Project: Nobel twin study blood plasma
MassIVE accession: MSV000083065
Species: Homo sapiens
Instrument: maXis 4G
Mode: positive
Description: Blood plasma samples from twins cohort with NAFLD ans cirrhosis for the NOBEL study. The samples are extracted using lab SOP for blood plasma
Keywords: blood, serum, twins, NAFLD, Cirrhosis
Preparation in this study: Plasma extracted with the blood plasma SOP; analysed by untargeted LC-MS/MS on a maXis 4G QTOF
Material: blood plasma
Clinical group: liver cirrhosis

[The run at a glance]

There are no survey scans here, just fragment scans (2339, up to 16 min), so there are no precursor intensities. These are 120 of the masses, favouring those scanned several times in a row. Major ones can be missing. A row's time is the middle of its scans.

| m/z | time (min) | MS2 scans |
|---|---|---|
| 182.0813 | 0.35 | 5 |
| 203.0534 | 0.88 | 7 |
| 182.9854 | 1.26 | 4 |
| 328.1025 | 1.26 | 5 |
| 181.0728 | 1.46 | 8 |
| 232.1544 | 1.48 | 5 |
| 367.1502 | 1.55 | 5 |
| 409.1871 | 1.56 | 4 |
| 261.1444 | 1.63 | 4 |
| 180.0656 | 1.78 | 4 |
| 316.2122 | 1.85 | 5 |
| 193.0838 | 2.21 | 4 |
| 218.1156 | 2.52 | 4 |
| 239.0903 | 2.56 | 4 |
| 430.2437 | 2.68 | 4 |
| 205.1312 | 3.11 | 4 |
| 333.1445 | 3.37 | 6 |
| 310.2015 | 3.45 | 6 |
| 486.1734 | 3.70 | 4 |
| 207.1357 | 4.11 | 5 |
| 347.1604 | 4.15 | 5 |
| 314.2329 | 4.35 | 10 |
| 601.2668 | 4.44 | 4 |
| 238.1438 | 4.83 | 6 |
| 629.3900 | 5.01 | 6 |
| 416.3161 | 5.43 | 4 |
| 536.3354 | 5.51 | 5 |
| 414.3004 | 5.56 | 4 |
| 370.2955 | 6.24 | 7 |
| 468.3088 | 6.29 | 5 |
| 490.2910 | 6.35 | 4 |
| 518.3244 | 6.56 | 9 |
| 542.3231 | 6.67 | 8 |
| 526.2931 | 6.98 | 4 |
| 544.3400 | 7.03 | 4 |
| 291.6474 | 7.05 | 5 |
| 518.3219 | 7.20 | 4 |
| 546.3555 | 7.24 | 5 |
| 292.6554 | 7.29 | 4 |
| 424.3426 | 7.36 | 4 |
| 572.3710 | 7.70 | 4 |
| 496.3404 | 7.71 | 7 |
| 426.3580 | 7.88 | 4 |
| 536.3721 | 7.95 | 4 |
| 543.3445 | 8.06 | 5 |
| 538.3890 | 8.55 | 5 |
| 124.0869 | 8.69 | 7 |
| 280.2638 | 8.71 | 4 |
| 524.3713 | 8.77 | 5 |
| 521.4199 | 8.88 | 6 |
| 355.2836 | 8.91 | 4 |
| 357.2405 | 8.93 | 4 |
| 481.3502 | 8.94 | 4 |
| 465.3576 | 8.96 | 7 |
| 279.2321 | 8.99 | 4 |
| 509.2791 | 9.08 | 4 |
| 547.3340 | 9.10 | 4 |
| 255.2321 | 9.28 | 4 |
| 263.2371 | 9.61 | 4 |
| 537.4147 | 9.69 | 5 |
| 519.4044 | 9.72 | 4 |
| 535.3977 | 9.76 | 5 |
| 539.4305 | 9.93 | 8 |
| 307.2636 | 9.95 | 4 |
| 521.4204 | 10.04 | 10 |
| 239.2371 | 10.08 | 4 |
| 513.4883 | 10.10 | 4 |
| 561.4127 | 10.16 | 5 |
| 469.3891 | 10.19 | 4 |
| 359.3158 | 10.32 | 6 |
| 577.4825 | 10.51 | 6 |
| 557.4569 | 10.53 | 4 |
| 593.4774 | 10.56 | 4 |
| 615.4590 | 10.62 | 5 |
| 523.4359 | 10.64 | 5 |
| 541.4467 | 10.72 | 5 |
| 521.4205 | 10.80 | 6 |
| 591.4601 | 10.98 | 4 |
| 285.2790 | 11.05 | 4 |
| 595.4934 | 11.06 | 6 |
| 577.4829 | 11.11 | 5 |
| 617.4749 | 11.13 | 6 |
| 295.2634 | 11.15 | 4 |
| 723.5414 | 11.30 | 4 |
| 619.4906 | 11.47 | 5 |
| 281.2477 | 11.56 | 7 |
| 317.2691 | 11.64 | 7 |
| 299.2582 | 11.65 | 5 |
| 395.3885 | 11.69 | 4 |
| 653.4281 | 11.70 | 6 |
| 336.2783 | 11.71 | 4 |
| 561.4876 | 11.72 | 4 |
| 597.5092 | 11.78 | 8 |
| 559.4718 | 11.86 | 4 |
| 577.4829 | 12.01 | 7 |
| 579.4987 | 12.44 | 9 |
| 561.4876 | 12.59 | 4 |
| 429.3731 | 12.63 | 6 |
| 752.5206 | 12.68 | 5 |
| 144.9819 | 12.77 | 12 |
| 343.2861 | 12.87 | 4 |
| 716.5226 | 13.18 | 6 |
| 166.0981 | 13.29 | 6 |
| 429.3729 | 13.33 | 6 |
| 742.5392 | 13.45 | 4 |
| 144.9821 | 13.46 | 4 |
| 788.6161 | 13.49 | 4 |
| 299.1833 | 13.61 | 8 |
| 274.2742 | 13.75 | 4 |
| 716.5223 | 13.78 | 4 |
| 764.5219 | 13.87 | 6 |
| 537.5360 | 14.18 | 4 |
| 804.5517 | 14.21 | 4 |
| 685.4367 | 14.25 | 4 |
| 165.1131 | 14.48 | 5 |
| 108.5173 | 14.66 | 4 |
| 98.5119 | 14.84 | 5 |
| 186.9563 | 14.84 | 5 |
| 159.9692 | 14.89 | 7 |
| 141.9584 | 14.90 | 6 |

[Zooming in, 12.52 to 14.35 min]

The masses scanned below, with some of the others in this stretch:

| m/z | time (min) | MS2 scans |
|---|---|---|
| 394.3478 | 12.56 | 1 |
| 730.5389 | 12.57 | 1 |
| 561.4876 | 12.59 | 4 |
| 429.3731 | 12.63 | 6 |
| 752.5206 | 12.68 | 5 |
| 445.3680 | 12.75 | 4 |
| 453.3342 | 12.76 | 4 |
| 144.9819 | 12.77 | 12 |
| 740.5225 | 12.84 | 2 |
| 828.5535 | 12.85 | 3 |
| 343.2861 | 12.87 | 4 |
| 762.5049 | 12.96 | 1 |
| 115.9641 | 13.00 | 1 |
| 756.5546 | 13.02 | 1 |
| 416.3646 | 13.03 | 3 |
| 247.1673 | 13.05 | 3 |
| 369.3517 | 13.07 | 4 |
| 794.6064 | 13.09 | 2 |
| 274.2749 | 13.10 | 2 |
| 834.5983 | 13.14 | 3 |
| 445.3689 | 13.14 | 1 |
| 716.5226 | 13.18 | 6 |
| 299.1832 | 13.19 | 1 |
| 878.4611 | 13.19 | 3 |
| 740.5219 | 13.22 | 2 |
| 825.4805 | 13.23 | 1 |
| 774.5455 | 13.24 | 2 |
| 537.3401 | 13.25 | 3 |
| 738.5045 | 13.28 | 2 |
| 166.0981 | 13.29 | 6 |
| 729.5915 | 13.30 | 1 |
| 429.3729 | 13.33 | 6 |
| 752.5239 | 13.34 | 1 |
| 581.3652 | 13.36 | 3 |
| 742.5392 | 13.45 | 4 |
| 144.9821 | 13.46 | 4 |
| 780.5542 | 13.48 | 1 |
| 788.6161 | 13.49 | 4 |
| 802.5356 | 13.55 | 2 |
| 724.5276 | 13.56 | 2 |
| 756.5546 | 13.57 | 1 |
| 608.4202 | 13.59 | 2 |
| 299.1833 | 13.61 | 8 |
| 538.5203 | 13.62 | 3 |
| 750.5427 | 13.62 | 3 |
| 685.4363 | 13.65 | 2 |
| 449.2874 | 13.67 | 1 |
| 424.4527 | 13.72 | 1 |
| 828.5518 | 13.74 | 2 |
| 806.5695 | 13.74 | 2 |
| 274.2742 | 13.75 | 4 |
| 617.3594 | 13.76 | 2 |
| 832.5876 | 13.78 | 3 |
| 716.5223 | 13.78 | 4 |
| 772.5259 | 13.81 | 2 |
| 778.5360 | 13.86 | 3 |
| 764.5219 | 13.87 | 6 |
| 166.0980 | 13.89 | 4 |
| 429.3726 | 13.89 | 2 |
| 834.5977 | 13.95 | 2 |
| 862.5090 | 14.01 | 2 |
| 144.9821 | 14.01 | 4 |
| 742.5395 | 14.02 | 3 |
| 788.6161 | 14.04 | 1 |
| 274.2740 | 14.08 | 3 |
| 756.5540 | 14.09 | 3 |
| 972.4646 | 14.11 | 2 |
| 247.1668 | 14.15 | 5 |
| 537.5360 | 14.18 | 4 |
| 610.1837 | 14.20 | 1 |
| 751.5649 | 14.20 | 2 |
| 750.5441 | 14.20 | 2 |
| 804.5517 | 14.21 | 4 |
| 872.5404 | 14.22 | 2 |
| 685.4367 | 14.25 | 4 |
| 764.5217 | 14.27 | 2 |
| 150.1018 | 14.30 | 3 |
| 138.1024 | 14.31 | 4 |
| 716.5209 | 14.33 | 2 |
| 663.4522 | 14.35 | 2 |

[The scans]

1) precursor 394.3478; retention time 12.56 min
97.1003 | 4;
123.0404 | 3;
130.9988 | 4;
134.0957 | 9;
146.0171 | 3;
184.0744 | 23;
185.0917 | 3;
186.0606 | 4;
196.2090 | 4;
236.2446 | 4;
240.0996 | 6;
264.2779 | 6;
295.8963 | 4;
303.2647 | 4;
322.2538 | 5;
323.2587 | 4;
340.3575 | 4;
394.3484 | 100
Small ions: 134.0957 C9H12N+.

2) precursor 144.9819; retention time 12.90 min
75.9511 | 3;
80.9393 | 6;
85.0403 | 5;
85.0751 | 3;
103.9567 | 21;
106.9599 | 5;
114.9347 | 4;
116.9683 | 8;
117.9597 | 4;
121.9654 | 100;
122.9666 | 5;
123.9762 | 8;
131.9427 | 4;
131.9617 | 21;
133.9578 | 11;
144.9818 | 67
Reads as inorganic or metal-containing ion. Confidence 0.80.

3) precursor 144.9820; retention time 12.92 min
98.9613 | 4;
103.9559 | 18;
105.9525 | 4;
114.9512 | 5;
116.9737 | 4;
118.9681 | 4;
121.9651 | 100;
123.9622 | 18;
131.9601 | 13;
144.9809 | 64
Reads as inorganic or metal-containing ion. Confidence 0.80.

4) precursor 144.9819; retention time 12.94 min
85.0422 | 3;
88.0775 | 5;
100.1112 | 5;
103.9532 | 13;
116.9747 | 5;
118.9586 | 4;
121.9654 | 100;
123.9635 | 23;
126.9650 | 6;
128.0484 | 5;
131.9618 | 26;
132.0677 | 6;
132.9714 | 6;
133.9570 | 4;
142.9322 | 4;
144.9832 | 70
Reads as inorganic or metal-containing ion. Confidence 0.80.

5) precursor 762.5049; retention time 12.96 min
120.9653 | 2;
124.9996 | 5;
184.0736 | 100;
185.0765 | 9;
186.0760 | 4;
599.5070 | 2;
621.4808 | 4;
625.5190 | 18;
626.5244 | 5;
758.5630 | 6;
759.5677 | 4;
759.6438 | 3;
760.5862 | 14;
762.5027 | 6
Tentative composition C41H74NNaO8P+. Confidence 0.64. Likely class: Glycerophospholipids.

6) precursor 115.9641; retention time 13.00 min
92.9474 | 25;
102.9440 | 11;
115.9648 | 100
Reads as inorganic or metal-containing ion. A better scan would help confirm this. Confidence 0.77.

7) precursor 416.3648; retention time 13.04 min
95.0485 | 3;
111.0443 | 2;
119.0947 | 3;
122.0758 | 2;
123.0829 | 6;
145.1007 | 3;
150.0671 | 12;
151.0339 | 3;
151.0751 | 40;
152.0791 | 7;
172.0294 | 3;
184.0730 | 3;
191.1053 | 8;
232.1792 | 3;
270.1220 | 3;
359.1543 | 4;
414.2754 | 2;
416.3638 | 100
Small ions: 145.1007 C11H13+, 111.0443 C6H7O2+. Ranked ion formulas (unconfirmed): C24H51NO2P+ 0.10.

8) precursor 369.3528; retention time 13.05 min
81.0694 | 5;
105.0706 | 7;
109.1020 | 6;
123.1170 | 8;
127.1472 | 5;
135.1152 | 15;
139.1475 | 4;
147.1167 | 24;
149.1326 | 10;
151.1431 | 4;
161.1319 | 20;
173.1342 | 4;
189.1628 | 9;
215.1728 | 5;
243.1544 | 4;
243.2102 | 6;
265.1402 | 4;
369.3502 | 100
Tentative composition C27H45+. Confidence 0.53.
Fragment ions:
  81.0694 C6H9+
  105.0706 C8H9+
  109.1020 C8H13+
  123.1170 C9H15+
  127.1472 C9H19+
  139.1475 C10H19+
  147.1167 C11H15+
  149.1326 C11H17+
  161.1319 C12H17+
  189.1628 C14H21+
  243.2102 C18H27+
  369.3502 C27H45+ precursor

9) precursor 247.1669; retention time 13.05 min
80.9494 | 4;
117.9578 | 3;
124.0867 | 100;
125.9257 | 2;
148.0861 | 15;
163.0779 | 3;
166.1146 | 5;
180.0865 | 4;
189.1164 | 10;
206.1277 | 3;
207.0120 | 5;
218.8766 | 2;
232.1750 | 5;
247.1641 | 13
The ion is C12H19N6+. A better scan would help confirm this. Confidence 0.96.
Fragment ions:
  124.0867 C6H10N3+
  148.0861 C8H10N3+ (C4H9N3 lost)
  247.1641 C12H19N6+ precursor

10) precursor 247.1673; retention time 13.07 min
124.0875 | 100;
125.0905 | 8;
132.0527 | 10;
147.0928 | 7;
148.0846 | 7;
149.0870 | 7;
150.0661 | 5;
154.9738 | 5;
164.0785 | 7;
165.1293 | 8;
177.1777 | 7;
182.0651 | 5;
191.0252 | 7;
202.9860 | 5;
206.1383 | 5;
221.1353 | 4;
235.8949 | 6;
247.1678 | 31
The ion is C12H19N6+. A better scan would help confirm this. Confidence 0.96.
Fragment ions:
  124.0875 C6H10N3+
  247.1678 C12H19N6+ precursor

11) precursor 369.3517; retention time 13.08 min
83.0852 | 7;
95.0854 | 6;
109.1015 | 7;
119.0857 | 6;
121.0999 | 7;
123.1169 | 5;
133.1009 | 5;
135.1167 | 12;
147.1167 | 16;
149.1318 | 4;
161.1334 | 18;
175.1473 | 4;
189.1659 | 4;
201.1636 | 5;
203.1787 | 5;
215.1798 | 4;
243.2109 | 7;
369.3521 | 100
The ion is C27H45+. Confidence 1.00. Likely class: Steroids and steroid derivatives.
Fragment ions:
  83.0852 C6H11+
  95.0854 C7H11+
  109.1015 C8H13+
  119.0857 C9H11+
  123.1169 C9H15+
  133.1009 C10H13+
  135.1167 C10H15+
  147.1167 C11H15+
  149.1318 C11H17+
  175.1473 C13H19+
  201.1636 C15H21+
  203.1787 C15H23+
  215.1798 C16H23+
  243.2109 C18H27+
  369.3521 C27H45+ precursor

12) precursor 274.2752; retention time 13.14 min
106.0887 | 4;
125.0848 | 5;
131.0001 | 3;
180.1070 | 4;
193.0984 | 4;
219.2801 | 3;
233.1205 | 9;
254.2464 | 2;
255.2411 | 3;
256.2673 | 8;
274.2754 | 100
Tentative composition C16H36NO2+. A better scan would help confirm this.

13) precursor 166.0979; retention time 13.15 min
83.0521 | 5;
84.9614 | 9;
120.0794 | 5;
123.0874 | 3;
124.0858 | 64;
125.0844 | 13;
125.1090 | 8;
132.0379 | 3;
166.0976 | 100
The ion is C8H12N3O+. A better scan would help confirm this.

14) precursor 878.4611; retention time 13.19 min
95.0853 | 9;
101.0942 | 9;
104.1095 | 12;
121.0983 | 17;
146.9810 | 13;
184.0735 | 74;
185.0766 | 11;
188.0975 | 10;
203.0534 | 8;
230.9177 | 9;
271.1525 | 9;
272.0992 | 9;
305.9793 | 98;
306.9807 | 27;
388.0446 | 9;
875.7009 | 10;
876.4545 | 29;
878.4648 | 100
Small ions: 95.0853 C7H11+.

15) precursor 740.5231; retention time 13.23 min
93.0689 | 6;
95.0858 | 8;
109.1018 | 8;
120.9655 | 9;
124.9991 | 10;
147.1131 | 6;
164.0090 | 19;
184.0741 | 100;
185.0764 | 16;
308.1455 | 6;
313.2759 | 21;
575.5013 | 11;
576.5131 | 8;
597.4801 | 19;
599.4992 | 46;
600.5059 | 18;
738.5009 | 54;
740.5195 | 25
The ion is C41H75NO8P+.

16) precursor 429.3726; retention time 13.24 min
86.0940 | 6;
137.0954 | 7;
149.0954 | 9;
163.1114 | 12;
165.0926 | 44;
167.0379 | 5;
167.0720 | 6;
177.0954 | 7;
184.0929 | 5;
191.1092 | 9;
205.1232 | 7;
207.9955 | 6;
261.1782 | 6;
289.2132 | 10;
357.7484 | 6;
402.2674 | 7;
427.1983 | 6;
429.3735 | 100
The ion is C29H49O2+.

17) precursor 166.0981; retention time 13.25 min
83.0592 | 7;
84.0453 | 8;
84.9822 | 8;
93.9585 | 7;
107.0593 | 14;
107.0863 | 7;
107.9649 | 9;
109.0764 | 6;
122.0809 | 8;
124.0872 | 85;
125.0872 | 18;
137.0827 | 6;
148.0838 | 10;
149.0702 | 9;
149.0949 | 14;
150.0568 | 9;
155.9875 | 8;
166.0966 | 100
C8H12N3O+; most likely C8H11N3O as [M+H]+. No structure assigned. A better scan would help confirm this. Confidence 0.80.
Fragment ions:
  84.0453 C4H6NO+ (C4H6N2 lost)
  109.0764 C6H9N2+ (C2H3NO lost)
  124.0872 C6H10N3+ (C2H2O lost)
  149.0702 C8H9N2O+ (NH3 lost)
  149.0949 C8H11N3+•
  166.0966 C8H12N3O+ precursor
Possible structures for C8H11N3O [M+H]+ (probability):
  N-(2,5-dimethylpyrimidin-4-yl)acetamide, CC(=O)Nc1nc(C)ncc1C (in silico) 7%
  CC(=O)Nc1cnc(C)nc1C (in silico) 3%
  CC(=O)Nc1nc(C)cnc1C (in silico) 3%
  not listed 87%

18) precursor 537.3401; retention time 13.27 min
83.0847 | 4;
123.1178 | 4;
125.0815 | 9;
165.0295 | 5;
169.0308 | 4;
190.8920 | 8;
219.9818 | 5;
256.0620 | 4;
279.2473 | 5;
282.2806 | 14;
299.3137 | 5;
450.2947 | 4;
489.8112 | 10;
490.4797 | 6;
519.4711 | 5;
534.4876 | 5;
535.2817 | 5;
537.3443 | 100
Small ions: 125.0815 C5H9N4+.

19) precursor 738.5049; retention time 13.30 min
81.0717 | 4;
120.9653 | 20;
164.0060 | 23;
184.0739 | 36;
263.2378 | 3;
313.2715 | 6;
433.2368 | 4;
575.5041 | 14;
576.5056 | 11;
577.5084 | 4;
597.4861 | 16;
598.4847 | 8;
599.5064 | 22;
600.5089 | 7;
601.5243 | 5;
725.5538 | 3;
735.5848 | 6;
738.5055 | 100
Tentative composition C39H74NNaO8P+.

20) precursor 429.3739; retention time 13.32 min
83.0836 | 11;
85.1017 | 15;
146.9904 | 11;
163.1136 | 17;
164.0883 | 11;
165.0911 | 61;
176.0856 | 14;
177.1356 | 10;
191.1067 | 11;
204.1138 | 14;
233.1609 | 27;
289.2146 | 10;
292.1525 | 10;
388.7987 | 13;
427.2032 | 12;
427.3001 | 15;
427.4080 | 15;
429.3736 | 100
The ion is C29H49O2+. A better scan would help confirm this.

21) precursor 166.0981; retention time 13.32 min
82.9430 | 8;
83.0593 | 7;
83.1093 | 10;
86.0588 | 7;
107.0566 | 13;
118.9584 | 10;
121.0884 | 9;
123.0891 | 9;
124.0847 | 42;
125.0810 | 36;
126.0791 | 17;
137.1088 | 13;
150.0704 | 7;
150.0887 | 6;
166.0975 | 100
The ion is C8H12N3O+. A better scan would help confirm this.

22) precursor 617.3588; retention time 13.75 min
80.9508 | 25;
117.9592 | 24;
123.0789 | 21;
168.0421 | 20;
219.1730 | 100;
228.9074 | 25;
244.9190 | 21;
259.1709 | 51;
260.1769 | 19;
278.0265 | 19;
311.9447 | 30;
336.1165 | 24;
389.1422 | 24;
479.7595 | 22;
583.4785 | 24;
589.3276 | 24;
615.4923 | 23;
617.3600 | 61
Neutral losses: C2H4 to 589.3276.

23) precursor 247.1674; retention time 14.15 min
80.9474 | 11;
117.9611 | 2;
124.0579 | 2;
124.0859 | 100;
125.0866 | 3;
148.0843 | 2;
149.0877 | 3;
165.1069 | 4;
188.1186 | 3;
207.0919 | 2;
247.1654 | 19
Tentative composition C12H19N6+. A better scan would help confirm this. Confidence 0.89.
Fragment ions:
  124.0859 C6H10N3+
  247.1654 C12H19N6+ precursor

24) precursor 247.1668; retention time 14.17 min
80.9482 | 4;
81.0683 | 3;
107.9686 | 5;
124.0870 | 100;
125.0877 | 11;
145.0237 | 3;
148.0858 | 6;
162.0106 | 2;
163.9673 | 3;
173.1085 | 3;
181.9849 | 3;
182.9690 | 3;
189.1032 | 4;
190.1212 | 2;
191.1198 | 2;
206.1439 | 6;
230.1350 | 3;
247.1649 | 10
Tentative composition C12H19N6+. A better scan would help confirm this. Confidence 0.90.
Fragment ions:
  124.0870 C6H10N3+
  247.1649 C12H19N6+ precursor

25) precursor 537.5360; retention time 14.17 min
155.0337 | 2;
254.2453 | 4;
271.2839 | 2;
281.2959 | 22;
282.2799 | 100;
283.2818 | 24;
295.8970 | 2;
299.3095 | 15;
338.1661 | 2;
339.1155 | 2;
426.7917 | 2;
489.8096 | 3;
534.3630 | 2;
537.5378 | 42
C34H69N2O2+; most likely C34H68N2O2 as [M+H]+. No structure assigned. A better scan would help confirm this. Confidence 0.77.
Fragment ions:
  281.2959 C18H37N2+
  282.2799 C18H36NO+
  537.5378 C34H69N2O2+ precursor
Possible structures for C34H68N2O2 [M+H]+ (probability):
  N-[2-(hexadecanoylamino)ethyl]hexadecanamide, CCCCCCCCCCCCCCCC(=O)NCCNC(=O)CCCCCCCCCCCCCCC 24%
  2-hexyl-N-[2-(2-hexyldecanoylamino)ethyl]decanamide, CCCCCCCCC(CCCCCC)C(=O)NCCNC(=O)C(CCCCCC)CCCCCCCC 5%
  not listed 71%

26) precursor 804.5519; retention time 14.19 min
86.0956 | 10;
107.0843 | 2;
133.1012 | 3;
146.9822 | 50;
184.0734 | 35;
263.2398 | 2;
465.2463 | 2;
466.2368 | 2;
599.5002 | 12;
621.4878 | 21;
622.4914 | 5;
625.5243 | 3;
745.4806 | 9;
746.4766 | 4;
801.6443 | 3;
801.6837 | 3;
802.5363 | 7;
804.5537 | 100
Tentative composition C46H79NO8P+. Confidence 0.65. Likely class: Glycerophospholipids.
Fragment ions:
  86.0956 C5H12N+
  133.1012 C10H13+
  184.0734 C5H15NO4P+
  466.2368 C24H37NO6P+
  621.4878 C41H65O4+
  745.4806 C43H70O8P+ (C3H9N lost)
  746.4766 C42H69NO8P+ (C4H10 lost)
  804.5537 C46H79NO8P+ precursor

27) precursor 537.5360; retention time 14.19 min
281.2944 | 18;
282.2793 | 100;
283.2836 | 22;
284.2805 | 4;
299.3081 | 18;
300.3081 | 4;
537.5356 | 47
C34H69N2O2+; most likely C34H68N2O2 as [M+H]+. No structure assigned. A better scan would help confirm this. Confidence 0.77.
Fragment ions:
  281.2944 C18H37N2+
  282.2793 C18H36NO+
  537.5356 C34H69N2O2+ precursor
Possible structures for C34H68N2O2 [M+H]+ (probability):
  N-[2-(hexadecanoylamino)ethyl]hexadecanamide, CCCCCCCCCCCCCCCC(=O)NCCNC(=O)CCCCCCCCCCCCCCC 24%
  2-hexyl-N-[2-(2-hexyldecanoylamino)ethyl]decanamide, CCCCCCCCC(CCCCCC)C(=O)NCCNC(=O)C(CCCCCC)CCCCCCCC 5%
  not listed 71%

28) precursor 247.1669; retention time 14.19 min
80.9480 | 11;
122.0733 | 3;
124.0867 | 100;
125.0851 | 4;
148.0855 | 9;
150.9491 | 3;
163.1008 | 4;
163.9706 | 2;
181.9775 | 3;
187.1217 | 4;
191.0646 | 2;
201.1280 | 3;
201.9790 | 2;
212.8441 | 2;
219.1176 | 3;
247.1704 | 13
Tentative composition C12H19N6+. A better scan would help confirm this. Confidence 0.90.
Fragment ions:
  124.0867 C6H10N3+

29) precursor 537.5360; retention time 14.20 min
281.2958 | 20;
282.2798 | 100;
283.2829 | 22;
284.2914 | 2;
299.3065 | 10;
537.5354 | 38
[M+H]+ of C34H68N2O2; a weak lead is N-[2-(hexadecanoylamino)ethyl]hexadecanamide, CCCCCCCCCCCCCCCC(=O)NCCNC(=O)CCCCCCCCCCCCCCC or something close to it. Confidence 0.68.
Fragment ions:
  281.2958 C18H37N2+
  282.2798 C18H36NO+
  299.3065 C18H39N2O+
  537.5354 C34H69N2O2+ precursor

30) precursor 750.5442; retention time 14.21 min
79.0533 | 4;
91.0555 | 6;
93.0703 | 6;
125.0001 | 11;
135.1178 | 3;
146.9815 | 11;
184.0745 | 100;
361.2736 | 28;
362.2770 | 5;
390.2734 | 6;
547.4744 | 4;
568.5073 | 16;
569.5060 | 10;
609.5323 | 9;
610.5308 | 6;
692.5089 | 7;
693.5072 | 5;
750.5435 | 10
Tentative composition C43H77NO7P+.

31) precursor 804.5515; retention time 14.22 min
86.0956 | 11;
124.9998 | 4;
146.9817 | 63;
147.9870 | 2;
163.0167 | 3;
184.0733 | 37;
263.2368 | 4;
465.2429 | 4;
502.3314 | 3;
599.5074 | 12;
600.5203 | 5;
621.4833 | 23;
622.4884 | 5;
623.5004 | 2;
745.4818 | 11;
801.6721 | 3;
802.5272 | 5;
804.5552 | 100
C44H80NNaO8P+; most likely C44H80NO8P as [M+Na]+. No structure assigned. Confidence 0.80. Likely class: Glycerophospholipids.
Fragment ions:
  86.0956 C5H12N+
  146.9817 C2H5NaO4P+
  263.2368 C18H31O+
  599.5074 C42H65NO+•
  804.5552 C44H80NNaO8P+ precursor

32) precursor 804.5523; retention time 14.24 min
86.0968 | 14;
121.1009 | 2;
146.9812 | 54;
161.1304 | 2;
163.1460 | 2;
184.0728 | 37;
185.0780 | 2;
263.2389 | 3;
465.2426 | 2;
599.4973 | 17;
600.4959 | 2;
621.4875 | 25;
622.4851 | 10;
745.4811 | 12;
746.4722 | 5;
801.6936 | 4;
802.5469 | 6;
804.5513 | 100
C44H80NNaO8P+; most likely C44H80NO8P as [M+Na]+. No structure assigned. Confidence 0.80.
Fragment ions:
  86.0968 C5H12N+
  121.1009 C9H13+
  146.9812 C2H5NaO4P+
  746.4722 C40H70NNaO8P+ (C4H10 lost)
  804.5513 C44H80NNaO8P+ precursor

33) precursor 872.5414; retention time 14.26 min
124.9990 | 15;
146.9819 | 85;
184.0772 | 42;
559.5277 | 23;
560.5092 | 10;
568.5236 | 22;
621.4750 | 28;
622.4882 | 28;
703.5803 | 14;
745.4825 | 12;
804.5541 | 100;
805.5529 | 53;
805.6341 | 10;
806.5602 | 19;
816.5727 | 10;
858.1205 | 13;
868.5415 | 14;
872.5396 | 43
Tentative composition C47H80NNaO10P+. Confidence 0.53.
Fragment ions:
  146.9819 C2H5NaO4P+
  559.5277 C34H71O5+
  703.5803 C44H80O4P+
  872.5396 C47H80NNaO10P+ precursor

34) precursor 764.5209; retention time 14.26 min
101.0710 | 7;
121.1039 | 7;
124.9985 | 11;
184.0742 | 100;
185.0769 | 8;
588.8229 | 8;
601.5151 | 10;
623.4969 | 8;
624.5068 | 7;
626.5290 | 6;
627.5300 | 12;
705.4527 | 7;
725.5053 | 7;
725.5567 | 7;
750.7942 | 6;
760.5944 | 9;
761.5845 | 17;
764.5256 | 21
Tentative composition C43H75NO8P+. Confidence 0.80.
Fragment ions:
  184.0742 C5H15NO4P+
  764.5256 C43H75NO8P+ precursor

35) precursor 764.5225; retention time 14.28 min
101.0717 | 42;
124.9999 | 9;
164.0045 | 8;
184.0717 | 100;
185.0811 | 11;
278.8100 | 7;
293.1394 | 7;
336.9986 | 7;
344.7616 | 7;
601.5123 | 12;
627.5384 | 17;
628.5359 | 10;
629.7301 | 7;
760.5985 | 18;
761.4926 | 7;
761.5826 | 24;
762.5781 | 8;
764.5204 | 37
Tentative composition C43H75NO8P+.

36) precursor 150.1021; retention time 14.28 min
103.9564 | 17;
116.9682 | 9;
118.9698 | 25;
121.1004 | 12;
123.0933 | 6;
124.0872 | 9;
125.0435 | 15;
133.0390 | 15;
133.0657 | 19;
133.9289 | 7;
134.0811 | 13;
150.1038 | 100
Tentative composition C8H12N3+. A better scan would help confirm this.

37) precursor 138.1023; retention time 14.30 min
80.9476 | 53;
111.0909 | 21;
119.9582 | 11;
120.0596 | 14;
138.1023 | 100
Tentative composition C7H12N3+. A better scan would help confirm this.

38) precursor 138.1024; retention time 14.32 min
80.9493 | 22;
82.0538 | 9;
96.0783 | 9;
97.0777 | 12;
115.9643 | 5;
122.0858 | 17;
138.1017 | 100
Tentative composition C7H12N3+. A better scan would help confirm this.

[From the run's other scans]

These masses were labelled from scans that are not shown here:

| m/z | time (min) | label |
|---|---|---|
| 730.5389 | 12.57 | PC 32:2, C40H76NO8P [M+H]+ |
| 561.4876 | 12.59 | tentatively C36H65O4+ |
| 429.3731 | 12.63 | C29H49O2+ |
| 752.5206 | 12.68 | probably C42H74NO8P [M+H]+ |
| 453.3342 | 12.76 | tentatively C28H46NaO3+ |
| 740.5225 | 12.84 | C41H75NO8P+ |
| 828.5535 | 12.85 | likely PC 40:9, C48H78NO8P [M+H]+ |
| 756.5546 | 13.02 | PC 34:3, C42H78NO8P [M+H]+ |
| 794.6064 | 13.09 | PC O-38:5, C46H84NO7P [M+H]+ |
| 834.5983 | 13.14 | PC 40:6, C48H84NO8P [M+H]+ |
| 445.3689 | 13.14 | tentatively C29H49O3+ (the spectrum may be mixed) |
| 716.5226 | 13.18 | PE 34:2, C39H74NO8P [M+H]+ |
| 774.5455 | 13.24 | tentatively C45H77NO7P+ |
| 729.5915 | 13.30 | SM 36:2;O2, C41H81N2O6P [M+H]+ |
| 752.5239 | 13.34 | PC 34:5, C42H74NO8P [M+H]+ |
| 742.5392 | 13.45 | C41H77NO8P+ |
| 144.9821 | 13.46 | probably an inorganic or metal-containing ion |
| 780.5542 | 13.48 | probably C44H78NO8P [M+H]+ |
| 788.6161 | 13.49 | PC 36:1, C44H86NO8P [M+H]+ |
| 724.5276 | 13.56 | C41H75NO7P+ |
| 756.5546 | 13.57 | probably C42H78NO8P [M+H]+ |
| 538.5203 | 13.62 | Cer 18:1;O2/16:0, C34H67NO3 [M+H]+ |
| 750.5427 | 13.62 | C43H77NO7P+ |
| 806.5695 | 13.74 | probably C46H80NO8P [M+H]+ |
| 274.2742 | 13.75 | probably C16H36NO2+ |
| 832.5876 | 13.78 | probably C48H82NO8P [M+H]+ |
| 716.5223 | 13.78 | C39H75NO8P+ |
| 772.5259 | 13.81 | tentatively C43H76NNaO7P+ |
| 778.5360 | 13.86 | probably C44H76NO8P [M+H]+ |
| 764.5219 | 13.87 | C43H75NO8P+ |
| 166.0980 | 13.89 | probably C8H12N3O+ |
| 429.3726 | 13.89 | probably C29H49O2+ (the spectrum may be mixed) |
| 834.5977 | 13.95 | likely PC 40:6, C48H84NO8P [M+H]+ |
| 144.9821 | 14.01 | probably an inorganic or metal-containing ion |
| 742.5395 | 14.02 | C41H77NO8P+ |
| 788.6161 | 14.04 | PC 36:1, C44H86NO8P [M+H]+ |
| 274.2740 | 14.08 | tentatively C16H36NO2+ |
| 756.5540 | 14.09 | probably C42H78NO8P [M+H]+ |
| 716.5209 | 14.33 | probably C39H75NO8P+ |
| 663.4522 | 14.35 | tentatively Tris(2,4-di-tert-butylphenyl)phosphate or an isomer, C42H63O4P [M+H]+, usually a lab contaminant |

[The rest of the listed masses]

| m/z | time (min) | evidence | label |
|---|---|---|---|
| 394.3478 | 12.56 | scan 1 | no label |
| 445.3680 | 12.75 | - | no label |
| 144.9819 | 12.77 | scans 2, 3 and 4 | probably an inorganic or metal-containing ion |
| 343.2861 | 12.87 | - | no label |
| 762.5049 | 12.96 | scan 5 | tentatively C41H74NNaO8P+ |
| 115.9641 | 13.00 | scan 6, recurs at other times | probably an inorganic or metal-containing ion (perhaps background, or a peak's tail) |
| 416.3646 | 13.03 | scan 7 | no label |
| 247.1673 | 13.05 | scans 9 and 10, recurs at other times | probably C12H19N6+ (perhaps background, or a peak's tail) |
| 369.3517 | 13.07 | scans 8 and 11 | tentatively C27H45+ |
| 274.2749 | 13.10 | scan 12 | tentatively C16H36NO2+ |
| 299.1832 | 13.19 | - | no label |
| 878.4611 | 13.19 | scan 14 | no label |
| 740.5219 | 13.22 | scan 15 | probably C41H75NO8P+ |
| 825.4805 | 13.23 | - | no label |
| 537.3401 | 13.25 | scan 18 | no label |
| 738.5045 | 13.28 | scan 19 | tentatively C39H74NNaO8P+ |
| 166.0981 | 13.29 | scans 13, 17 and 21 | probably C8H11N3O [M+H]+ |
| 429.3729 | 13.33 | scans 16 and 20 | probably C29H49O2+ |
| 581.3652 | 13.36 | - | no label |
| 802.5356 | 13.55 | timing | probably [M+Na]+ of the molecule that gives 780.5542 (C44H78NO8P) |
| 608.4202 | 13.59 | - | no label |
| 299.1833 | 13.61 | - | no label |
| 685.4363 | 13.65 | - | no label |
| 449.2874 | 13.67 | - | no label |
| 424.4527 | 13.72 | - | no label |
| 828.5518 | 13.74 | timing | probably [M+Na]+ of the molecule that gives 806.5695 (C46H80NO8P) |
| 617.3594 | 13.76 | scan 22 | no label |
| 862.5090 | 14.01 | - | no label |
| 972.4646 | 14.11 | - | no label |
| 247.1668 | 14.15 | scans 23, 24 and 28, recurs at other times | tentatively C12H19N6+ (perhaps background, or a peak's tail) |
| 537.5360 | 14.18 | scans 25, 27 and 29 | tentatively N-[2-(hexadecanoylamino)ethyl]hexadecanamide or an isomer, C34H68N2O2 [M+H]+, usually a lab contaminant |
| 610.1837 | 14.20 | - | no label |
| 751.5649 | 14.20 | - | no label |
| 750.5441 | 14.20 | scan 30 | tentatively C43H77NO7P+ |
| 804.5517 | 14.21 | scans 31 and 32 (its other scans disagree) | probably C44H80NO8P [M+Na]+ |
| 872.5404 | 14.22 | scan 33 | tentatively C47H80NNaO10P+ |
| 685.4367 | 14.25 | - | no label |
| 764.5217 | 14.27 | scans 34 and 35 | tentatively C43H75NO8P+ |
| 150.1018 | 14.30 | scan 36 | tentatively C8H12N3+ |
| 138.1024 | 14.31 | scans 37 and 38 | tentatively C7H12N3+ |

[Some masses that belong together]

- At 13.48 min, 2 masses probably come from one molecule, C44H78NO8P: 780.5542 [M+H]+ and 802.5356 [M+Na]+.
- At 13.74 min, 2 masses probably come from one molecule, C46H80NO8P: 806.5695 [M+H]+ and 828.5518 [M+Na]+.